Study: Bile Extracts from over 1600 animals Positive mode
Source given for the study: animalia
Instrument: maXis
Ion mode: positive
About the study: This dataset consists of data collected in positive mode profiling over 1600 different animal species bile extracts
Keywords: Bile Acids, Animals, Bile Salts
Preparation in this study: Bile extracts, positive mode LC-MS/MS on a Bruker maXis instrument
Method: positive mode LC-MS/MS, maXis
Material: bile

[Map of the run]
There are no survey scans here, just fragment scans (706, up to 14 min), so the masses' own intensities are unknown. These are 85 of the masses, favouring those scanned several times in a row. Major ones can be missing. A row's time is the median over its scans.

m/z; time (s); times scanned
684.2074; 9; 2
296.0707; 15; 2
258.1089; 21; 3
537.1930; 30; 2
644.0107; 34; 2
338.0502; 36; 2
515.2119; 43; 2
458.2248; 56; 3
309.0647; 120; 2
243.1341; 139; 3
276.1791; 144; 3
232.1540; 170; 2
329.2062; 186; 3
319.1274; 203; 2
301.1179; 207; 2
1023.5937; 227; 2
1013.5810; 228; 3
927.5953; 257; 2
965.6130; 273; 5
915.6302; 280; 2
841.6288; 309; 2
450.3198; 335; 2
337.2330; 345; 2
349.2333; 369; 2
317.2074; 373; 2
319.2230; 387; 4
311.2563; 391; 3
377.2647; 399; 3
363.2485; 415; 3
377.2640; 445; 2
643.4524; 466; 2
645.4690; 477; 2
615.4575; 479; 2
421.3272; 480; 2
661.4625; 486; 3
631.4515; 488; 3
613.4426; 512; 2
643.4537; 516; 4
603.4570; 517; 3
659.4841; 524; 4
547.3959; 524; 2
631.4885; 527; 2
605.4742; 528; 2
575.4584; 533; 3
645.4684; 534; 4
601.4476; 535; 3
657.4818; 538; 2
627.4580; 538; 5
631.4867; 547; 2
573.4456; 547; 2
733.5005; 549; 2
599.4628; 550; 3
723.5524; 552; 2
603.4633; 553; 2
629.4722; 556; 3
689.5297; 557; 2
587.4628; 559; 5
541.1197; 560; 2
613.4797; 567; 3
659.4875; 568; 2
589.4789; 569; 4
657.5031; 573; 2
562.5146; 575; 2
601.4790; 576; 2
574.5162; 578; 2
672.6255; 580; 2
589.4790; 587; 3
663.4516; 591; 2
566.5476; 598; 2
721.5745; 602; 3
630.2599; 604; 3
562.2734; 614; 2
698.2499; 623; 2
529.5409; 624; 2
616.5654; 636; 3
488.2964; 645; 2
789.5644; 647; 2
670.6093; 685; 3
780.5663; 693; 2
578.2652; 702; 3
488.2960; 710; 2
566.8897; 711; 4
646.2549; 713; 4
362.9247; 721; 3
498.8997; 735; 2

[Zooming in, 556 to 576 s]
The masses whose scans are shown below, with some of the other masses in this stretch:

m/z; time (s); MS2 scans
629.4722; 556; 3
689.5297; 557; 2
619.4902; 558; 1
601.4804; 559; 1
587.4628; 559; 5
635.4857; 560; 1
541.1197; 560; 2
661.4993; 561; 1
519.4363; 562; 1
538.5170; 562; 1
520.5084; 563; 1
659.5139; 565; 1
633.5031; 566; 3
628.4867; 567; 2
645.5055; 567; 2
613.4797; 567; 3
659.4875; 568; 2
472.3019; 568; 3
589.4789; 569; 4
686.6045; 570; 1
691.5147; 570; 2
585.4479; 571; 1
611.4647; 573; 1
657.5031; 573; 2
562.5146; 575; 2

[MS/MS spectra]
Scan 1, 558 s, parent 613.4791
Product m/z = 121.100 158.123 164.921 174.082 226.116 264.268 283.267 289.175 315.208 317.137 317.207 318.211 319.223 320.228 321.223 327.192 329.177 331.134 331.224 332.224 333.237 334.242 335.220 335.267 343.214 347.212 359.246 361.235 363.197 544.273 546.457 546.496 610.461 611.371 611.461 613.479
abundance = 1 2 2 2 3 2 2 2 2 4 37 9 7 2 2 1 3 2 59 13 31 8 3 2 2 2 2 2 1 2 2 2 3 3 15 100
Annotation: Best ion formula, uncertain: C39H65O5+. This scan alone may not settle the call.

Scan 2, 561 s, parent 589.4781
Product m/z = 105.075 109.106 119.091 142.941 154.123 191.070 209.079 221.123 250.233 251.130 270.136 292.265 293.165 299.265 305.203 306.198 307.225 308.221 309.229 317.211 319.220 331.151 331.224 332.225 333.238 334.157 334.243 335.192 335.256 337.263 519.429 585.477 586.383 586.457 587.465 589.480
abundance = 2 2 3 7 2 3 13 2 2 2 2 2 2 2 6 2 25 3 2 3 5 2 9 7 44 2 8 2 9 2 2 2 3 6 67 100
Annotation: C35H66NaO5+; most likely C35H66O5 as [M+Na]+. No structure assigned. This scan alone may not settle the call. Estimated probability 0.84.

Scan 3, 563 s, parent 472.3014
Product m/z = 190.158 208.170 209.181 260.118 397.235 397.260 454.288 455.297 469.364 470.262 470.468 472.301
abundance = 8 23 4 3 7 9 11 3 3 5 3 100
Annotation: Likely glycodeoxycholic acid, CC(CCC(=O)NCC(=O)O)C1CCC2C3CCC4CC(O)CCC4(C)C3CC(O)C12C or a close isomer (C26H43NO5, [M+Na]+). Estimated probability 0.74. Class: Steroids and steroid derivatives. This scan alone may not settle the call.
Ranked candidates for C26H43NO5 [M+Na]+: glycodeoxycholic acid, CC(CCC(=O)NCC(=O)O)C1CCC2C3CCC4CC(O)CCC4(C)C3CC(O)C12C: 8%; Glycohyodeoxycholic acid, CC(CCC(=O)NCC(=O)O)C1CCC2C3CC(O)C4CC(O)CCC4(C)C3CCC12C: 5%; CC(CCC(=O)NCC(=O)O)C1CCC2C3C(O)CC4CCCCC4(C)C3CC(O)C12C (in silico): 4%; something else: 83%

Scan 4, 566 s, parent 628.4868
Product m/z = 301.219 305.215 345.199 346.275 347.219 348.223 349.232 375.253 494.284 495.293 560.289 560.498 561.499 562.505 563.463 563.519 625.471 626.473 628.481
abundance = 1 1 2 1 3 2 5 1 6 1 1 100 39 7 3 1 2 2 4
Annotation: Best ion formula, uncertain: C37H67NNaO5+. Another ion of the same compound would help confirm this. Estimated probability 0.78.

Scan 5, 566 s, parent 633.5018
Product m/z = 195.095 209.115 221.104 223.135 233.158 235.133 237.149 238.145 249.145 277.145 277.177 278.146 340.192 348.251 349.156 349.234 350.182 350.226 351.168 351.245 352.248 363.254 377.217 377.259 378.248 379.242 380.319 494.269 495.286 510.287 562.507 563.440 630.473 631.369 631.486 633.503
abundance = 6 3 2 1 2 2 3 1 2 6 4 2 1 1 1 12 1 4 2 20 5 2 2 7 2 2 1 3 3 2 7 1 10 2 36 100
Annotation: Best ion formula, uncertain: C39H69O6+. This scan alone may not settle the call.

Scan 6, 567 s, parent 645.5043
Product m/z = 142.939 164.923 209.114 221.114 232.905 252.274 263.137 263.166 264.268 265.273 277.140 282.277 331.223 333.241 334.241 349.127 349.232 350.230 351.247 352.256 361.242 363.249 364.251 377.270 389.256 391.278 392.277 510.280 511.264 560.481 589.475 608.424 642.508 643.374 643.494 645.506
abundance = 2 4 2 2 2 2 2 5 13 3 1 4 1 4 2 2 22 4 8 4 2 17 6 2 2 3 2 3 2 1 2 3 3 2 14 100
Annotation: Best ion formula, uncertain: C38H70NaO6+. This scan alone may not settle the call.

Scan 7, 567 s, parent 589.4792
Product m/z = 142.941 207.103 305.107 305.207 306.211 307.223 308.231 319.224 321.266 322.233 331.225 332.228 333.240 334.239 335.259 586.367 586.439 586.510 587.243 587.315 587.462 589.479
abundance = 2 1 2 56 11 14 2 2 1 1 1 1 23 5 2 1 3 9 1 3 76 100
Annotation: Best ion formula, uncertain: C35H66NaO5+.

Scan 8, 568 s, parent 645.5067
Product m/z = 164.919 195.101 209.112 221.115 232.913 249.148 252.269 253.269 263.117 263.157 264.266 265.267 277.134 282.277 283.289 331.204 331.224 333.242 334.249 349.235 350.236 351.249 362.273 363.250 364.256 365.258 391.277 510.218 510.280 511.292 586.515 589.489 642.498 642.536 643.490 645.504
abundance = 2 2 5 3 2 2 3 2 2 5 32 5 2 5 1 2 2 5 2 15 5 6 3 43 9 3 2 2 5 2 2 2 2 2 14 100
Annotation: Best ion formula, uncertain: C38H70NaO6+. This scan alone may not settle the call.

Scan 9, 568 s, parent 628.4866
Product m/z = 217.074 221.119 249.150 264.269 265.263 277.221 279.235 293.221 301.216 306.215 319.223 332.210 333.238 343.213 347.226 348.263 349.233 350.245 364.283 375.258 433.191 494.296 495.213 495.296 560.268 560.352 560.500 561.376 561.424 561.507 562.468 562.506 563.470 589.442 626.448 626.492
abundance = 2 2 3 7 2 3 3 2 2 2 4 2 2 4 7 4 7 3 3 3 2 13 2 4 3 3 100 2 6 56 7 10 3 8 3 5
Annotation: Best ion formula, uncertain: C37H67NNaO5+. Another ion of the same compound would help confirm this. Estimated probability 0.77.

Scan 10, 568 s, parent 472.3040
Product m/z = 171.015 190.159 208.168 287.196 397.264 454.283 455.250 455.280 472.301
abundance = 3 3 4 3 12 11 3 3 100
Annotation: Best ion formula, uncertain: C26H43NNaO5+. This scan alone may not settle the call.

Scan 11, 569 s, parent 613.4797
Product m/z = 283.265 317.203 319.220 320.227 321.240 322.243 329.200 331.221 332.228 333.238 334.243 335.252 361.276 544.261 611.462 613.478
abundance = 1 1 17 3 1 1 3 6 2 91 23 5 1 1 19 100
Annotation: Best ion formula, uncertain: C39H65O5+. This scan alone may not settle the call. Some main peaks are unassigned, so the spectrum may be mixed.

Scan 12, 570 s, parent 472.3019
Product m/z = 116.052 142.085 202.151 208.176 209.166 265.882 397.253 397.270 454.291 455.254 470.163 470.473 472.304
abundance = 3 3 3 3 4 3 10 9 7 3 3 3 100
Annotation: Composition C26H43NNaO5+; not identified further. This scan alone may not settle the call.

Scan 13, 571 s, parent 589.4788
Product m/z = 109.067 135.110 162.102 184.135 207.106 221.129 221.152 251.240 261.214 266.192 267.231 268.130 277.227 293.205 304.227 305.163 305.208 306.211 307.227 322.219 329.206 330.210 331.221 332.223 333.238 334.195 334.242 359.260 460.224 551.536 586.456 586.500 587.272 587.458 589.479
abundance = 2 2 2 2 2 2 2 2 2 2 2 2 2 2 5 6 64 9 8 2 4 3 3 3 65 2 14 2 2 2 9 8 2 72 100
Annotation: C35H66NaO5+; most likely C35H66O5 as [M+Na]+. No structure assigned. This scan alone may not settle the call. Estimated probability 0.87.

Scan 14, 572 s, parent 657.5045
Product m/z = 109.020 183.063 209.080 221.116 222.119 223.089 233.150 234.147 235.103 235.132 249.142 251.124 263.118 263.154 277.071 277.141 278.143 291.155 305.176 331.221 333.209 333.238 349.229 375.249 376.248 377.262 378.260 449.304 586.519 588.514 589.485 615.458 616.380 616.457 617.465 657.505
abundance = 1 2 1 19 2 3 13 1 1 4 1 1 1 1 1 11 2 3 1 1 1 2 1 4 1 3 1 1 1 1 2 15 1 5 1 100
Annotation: Best ion formula, uncertain: C39H70NaO6+. This scan alone may not settle the call. Estimated probability 0.61.

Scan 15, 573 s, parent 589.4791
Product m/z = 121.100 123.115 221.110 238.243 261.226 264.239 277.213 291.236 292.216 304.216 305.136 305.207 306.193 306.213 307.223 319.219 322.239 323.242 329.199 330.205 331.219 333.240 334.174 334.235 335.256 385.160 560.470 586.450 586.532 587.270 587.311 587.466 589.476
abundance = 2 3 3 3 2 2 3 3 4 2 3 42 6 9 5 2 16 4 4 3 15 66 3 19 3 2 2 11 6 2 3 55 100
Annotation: Best ion formula, uncertain: C35H66NaO5+.

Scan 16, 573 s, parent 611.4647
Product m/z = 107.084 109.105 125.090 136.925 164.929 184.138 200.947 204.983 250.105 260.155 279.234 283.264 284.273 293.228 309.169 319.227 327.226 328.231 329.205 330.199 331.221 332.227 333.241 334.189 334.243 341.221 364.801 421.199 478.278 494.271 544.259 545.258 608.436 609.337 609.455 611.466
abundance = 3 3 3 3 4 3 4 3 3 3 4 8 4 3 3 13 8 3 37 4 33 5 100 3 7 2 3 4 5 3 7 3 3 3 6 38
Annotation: Elutes with scan 2, and the two masses fit one molecule, C35H66O5, as [M+Na]+ there and [M+2Na-H]+ here. Without that clue: C39H63O5+; most likely C39H62O5 as [M+H]+. No structure assigned. Estimated probability 0.74.

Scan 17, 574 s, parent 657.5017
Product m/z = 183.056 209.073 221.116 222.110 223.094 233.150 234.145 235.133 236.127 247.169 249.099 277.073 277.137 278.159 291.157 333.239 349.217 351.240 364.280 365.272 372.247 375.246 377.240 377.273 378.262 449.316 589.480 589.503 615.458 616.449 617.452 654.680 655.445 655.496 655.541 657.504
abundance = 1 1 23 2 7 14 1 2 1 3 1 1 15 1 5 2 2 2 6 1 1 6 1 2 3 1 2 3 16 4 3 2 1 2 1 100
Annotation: Best ion formula, uncertain: C39H70NaO6+. This scan alone may not settle the call. Estimated probability 0.63.

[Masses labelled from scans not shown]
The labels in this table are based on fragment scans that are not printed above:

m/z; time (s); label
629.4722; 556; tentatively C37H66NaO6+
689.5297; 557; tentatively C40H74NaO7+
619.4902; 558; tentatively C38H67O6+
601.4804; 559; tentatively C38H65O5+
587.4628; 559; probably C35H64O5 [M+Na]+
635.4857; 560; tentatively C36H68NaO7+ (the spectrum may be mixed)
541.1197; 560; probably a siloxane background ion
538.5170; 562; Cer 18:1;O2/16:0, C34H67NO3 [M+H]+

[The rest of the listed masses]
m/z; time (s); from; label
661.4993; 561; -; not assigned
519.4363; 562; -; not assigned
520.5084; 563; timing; probably [M+H-H2O]+ of the molecule that gives 538.5170 (Cer 18:1;O2/16:0)
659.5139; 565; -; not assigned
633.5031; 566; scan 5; tentatively C39H69O6+
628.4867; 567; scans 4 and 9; tentatively C37H67NNaO5+
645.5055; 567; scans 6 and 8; tentatively C38H70NaO6+
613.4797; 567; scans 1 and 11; tentatively C39H65O5+
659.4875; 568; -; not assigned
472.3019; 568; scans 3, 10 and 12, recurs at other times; likely glycodeoxycholic acid or an isomer, C26H43NO5 [M+Na]+ (perhaps background, or a peak's tail)
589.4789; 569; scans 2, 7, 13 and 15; probably C35H66O5 [M+Na]+
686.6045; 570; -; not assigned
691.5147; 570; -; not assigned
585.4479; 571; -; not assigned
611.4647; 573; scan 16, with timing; probably C39H62O5 [M+H]+, though it may just be [M+2Na-H]+ of the molecule that gives 589.4789 (C35H66O5)
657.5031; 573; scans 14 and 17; tentatively C39H70NaO6+
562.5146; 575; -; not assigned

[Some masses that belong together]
- At 562 s, 2 masses probably come from one molecule, Cer 18:1;O2/16:0 (C34H67NO3): 538.5170 [M+H]+ and 520.5084 [M+H-H2O]+.